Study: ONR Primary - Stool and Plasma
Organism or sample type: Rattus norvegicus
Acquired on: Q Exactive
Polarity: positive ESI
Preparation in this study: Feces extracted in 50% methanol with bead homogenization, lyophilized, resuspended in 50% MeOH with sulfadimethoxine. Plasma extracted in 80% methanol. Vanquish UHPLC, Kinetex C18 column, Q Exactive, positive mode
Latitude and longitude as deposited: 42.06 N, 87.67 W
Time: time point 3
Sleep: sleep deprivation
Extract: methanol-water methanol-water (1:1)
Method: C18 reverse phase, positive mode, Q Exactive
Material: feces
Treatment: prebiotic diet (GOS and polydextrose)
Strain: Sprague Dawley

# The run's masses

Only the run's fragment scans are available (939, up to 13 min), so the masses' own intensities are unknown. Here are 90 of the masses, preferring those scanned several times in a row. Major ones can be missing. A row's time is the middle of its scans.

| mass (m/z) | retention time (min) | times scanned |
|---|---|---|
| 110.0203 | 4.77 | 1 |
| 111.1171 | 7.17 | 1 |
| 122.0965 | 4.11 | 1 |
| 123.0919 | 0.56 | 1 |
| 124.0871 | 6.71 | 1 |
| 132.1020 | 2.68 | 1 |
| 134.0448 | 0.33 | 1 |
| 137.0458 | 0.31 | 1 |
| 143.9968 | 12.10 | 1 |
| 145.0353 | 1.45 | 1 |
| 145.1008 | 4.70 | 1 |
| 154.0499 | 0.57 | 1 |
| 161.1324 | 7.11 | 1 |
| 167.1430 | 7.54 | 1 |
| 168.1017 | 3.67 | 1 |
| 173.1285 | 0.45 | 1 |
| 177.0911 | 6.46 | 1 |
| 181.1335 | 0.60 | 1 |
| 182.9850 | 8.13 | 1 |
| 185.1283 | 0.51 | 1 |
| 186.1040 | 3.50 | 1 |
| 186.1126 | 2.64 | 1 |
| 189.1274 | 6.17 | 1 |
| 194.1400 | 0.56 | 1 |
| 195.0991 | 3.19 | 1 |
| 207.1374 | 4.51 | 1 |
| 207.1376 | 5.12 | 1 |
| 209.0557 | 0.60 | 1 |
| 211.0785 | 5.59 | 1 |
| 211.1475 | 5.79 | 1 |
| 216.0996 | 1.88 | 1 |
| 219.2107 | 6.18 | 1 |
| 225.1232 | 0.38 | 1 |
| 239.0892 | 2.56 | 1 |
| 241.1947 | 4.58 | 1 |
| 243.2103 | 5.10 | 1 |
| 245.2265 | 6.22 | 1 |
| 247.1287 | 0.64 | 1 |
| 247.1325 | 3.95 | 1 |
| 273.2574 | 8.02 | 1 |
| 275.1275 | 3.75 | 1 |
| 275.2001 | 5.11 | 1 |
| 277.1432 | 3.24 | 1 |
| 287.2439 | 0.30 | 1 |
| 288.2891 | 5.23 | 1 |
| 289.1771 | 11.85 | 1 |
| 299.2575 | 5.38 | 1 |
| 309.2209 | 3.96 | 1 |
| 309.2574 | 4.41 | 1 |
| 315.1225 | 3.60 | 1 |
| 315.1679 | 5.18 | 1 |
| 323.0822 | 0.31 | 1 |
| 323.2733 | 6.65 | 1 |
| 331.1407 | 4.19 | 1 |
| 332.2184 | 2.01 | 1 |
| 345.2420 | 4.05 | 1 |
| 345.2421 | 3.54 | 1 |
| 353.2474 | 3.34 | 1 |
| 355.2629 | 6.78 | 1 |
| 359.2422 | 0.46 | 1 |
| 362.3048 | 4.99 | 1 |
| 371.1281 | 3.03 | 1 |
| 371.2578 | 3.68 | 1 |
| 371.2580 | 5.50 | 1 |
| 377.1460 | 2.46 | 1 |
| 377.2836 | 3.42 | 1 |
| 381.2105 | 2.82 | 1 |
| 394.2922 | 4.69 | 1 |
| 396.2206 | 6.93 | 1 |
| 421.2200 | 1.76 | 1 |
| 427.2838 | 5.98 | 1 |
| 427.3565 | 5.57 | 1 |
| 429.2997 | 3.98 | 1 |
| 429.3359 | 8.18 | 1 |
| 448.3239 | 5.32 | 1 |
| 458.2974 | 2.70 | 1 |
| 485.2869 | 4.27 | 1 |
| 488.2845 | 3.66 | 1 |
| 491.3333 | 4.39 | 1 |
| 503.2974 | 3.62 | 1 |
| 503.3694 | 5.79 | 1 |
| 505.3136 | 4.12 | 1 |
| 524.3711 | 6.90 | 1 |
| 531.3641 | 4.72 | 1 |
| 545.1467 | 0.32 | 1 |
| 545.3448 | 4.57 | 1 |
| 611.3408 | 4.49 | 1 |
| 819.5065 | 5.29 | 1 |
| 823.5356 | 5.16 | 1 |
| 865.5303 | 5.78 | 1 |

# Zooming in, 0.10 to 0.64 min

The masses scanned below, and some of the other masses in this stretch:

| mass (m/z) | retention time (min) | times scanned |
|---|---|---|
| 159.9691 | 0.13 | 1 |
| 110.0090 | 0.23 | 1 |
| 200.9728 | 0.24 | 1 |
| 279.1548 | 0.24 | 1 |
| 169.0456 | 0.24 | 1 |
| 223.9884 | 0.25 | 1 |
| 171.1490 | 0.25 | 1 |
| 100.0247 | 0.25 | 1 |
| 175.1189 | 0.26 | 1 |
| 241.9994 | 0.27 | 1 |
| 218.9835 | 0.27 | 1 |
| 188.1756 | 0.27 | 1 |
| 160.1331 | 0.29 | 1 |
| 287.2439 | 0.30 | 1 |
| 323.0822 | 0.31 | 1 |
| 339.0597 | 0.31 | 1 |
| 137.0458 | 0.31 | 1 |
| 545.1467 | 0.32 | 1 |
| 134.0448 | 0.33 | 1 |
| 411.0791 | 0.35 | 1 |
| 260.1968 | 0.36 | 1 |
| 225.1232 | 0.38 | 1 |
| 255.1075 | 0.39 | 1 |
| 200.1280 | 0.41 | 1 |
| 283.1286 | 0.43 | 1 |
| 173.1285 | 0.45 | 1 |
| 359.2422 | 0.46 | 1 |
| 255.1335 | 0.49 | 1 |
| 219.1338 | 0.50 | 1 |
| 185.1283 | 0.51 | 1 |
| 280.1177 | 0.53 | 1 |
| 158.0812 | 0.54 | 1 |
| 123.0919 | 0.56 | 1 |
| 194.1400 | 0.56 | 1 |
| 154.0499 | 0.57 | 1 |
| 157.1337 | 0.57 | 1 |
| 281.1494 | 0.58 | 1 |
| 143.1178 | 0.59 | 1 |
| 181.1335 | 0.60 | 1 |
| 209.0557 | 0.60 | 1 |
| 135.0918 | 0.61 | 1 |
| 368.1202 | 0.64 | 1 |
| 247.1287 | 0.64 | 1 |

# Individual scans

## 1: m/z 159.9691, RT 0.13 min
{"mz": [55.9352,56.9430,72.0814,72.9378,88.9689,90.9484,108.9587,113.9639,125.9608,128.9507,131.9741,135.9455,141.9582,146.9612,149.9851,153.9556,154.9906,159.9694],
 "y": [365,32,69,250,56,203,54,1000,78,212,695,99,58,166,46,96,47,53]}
Reads as inorganic or metal-containing ion. Estimated probability 0.80.

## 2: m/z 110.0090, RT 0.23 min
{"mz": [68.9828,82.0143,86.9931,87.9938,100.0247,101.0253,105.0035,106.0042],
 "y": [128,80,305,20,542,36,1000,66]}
Likely magnesium adduct ion: MgC3H4NO2+. Estimated probability 0.96.

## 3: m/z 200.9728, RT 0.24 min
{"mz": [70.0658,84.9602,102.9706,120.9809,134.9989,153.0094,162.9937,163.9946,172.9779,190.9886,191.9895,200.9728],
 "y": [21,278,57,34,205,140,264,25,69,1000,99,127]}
Likely magnesium adduct ion: MgC8H3NO2S+. Estimated probability 0.62.

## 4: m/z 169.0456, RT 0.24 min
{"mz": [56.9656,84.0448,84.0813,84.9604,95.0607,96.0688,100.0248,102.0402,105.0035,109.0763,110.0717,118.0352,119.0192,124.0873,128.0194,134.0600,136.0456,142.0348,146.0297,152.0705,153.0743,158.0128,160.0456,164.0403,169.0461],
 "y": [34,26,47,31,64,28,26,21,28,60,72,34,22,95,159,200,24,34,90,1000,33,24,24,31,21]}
Likely magnesium adduct ion: MgC5H9N2O3+. This scan alone may not settle the call. Estimated probability 0.91.

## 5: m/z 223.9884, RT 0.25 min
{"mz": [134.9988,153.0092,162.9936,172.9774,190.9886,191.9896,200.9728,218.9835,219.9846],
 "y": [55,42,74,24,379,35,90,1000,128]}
Reads as metal adduct ion. Estimated probability 0.58.

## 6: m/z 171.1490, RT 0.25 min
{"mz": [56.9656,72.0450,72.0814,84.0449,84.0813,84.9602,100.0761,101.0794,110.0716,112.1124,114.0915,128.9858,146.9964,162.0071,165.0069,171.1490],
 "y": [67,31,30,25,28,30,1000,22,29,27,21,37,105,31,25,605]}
Ion C9H19N2O+, likely [M+H]+ of C9H18N2O; structure open. Estimated probability 0.71.
Possible structures for C9H18N2O [M+H]+ (probability):
  N-(3-pyrrolidin-1-ylpropyl)acetamide, CC(=O)NCCCN1CCCC1 (in silico): 0.11
  not listed: 0.89
Peak formulas, by exact mass:
  100.0761 C5H10NO+
  171.1490 precursor

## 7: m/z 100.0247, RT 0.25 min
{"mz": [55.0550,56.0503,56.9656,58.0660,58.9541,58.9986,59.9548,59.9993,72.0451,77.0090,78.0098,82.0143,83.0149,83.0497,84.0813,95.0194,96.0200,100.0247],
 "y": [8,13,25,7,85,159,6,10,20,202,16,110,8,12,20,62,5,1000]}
Likely magnesium adduct ion: MgC2H6NO2+. Estimated probability 0.58.

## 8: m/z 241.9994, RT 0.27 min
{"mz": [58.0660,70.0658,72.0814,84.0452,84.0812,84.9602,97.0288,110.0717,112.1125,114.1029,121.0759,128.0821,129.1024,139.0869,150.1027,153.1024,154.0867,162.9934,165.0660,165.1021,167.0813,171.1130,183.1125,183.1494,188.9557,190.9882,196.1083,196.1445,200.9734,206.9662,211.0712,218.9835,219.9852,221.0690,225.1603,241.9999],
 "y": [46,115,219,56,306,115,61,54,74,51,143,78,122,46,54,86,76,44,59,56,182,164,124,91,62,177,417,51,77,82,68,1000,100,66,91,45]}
Reads as inorganic or metal-containing ion. This scan alone may not settle the call. Estimated probability 0.78.

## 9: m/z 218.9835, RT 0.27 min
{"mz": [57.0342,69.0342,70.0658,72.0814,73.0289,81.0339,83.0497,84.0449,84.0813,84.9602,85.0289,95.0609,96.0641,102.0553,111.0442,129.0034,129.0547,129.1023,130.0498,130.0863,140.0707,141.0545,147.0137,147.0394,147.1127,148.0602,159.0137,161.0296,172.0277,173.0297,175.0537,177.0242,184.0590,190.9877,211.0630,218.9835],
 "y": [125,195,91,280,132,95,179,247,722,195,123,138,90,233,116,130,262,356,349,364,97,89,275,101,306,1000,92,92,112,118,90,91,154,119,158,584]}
Reads as inorganic or metal-containing ion. This scan alone may not settle the call. Estimated probability 0.78.

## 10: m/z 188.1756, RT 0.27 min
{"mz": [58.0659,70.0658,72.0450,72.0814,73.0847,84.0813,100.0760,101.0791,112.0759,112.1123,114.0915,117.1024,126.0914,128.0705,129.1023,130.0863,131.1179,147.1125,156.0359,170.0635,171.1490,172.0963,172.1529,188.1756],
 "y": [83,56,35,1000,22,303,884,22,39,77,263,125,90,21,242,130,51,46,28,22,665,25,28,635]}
C9H21N3O, seen as [M+H]+. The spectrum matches N1-Acetylspermidine, C(CCN)CNCCCNC(C)=O (MSI level 2). Isomers are not excluded.
Peak formulas, by exact mass:
  58.0659 C3H8N+
  70.0658 C4H8N+
  72.0450 C3H6NO+
  72.0814 C4H10N+
  84.0813 C5H10N+
  100.0760 C5H10NO+
  112.1123 C7H14N+
  114.0915 C6H12NO+
  117.1024 C5H13N2O+
  129.1023 C6H13N2O+
  131.1179 C6H15N2O+
  171.1490 C9H19N2O+
  188.1756 precursor

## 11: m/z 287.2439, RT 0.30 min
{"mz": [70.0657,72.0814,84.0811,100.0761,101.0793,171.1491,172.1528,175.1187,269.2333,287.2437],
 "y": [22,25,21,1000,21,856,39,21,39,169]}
Likely N1,N12-Diacetylspermine, CC(=O)NCCCNCCCCNCCCNC(C)=O (C14H30N4O2, [M+H]+). Estimated probability 0.73.
Possible structures for C14H30N4O2 [M+H]+ (probability):
  N1,N12-Diacetylspermine, CC(=O)NCCCNCCCCNCCCNC(C)=O: 0.73
  not listed: 0.27
Peak formulas, by exact mass:
  100.0761 C5H10NO+
  171.1491 C9H19N2O+
  287.2437 precursor

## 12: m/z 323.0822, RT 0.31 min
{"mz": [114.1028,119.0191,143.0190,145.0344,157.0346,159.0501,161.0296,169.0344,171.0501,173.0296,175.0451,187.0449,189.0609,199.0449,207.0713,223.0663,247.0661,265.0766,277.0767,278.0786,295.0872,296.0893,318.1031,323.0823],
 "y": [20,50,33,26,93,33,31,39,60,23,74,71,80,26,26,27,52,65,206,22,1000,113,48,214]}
Precursor loses CO to 295.0872, CH2O2 to 277.0767. No formula scored well. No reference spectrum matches.

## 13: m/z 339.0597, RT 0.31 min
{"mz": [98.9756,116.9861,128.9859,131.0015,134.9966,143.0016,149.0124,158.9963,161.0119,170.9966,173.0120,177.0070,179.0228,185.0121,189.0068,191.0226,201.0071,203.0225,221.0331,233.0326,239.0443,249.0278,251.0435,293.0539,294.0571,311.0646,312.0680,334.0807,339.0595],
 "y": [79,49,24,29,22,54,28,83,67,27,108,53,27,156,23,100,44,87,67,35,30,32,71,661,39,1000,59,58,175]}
Reads as metal adduct ion. Estimated probability 0.72.

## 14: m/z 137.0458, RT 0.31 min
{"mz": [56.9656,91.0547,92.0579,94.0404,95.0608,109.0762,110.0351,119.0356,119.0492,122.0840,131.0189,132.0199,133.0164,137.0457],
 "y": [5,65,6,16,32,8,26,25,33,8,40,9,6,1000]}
Ion formula C5H5N4O+; adduct and structure open.

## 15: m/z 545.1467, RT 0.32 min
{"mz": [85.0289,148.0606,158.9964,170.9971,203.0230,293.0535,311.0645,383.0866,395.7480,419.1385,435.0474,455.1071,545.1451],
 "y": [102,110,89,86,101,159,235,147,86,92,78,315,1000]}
Low-mass fragments fit 148.0606 C5H10NO4+, 85.0289 C4H5O2+. No formula scored well. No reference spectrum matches.

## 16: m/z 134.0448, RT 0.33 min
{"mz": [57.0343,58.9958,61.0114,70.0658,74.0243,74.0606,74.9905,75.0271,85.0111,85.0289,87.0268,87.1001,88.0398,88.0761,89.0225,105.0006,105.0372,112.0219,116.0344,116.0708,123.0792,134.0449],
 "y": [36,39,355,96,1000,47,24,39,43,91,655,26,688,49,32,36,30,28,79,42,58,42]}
Likely Aspartic acid, NC(CC(=O)O)C(=O)O (C4H7NO4, [M+H]+). Estimated probability 0.84.
Possible structures for C4H7NO4 [M+H]+ (probability):
  Aspartic acid, NC(CC(=O)O)C(=O)O: 0.84
  not listed: 0.16
Peak formulas, by exact mass:
  74.0243 C2H4NO2+
  88.0398 C3H6NO2+
  116.0344 C4H6NO3+
  134.0449 precursor

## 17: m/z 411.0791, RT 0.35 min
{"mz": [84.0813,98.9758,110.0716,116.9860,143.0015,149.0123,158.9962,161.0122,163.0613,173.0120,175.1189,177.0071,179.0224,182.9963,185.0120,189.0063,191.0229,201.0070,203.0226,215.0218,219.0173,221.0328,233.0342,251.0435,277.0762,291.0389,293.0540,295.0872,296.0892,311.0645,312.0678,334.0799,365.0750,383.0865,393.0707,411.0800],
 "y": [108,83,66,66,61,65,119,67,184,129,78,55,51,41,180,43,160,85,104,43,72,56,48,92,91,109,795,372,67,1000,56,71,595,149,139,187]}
Precursor loses CH2O2 to 365.0750. Low-mass fragments fit 110.0716 C5H8N3+, 84.0813 C5H10N+. No formula scored well. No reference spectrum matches.

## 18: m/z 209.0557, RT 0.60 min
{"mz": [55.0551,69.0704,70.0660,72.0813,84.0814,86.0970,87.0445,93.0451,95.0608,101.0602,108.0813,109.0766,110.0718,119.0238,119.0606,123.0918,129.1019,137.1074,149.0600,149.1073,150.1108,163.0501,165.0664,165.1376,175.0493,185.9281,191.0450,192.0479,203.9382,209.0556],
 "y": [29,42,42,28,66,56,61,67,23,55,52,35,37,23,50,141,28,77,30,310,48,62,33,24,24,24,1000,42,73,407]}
Best ion formula, uncertain: C9H9N2O4+. Estimated probability 0.53.
Peak formulas, by exact mass:
  93.0451 C5H5N2+
  119.0606 C7H7N2+
  163.0501 C8H7N2O2+
  191.0450 C9H7N2O3+
  209.0556 precursor

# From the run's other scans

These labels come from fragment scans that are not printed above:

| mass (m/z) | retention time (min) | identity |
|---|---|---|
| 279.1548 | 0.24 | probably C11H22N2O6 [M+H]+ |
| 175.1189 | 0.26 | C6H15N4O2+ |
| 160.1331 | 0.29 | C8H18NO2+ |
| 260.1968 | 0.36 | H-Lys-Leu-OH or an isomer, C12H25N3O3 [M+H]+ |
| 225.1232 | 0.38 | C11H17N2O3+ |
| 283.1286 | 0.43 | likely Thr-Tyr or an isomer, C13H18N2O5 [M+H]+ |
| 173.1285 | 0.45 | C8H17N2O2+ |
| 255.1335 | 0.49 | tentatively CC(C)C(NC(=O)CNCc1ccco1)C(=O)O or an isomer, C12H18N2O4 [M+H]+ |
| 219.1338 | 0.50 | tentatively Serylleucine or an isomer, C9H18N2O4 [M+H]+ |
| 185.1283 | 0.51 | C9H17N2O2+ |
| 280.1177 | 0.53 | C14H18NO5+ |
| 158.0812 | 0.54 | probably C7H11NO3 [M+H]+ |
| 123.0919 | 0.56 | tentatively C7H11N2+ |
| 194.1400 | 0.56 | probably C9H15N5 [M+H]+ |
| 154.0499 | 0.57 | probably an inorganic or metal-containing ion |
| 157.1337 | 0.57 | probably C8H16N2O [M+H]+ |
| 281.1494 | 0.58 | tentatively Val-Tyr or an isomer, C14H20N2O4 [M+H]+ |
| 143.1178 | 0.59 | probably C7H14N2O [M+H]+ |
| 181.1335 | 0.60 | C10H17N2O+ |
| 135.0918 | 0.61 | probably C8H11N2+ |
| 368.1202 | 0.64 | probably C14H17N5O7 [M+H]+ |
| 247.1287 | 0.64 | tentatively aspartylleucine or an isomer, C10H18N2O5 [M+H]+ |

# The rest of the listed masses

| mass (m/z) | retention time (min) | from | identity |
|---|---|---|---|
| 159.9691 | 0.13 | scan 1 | probably an inorganic or metal-containing ion |
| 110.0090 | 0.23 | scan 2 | probably a magnesium adduct ion |
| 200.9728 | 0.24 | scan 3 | probably a magnesium adduct ion |
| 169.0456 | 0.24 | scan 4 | probably a magnesium adduct ion |
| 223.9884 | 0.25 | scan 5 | probably a metal adduct ion |
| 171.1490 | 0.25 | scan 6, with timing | probably [M+H-NH3]+ of the molecule that gives 188.1756 (putatively N1-Acetylspermidine) |
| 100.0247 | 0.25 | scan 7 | probably a magnesium adduct ion |
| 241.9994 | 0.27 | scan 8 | probably an inorganic or metal-containing ion |
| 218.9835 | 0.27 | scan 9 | probably an inorganic or metal-containing ion |
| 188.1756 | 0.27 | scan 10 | putatively N1-Acetylspermidine, C9H21N3O [M+H]+ |
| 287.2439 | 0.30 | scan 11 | likely N1,N12-Diacetylspermine, C14H30N4O2 [M+H]+ |
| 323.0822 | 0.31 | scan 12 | unassigned |
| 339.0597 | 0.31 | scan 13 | probably a metal adduct ion |
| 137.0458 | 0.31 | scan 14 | probably C5H5N4O+ |
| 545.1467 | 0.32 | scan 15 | unassigned |
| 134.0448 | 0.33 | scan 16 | likely Aspartic acid, C4H7NO4 [M+H]+ |
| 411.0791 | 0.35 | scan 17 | unassigned |
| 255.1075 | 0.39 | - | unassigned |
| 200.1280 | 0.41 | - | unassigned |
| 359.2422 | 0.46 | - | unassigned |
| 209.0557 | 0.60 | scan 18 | tentatively C9H9N2O4+ |

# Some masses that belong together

- At 0.27 min, 2 masses probably come from one molecule, putatively N1-Acetylspermidine (C9H21N3O): 188.1756 [M+H]+ and 171.1490 [M+H-NH3]+.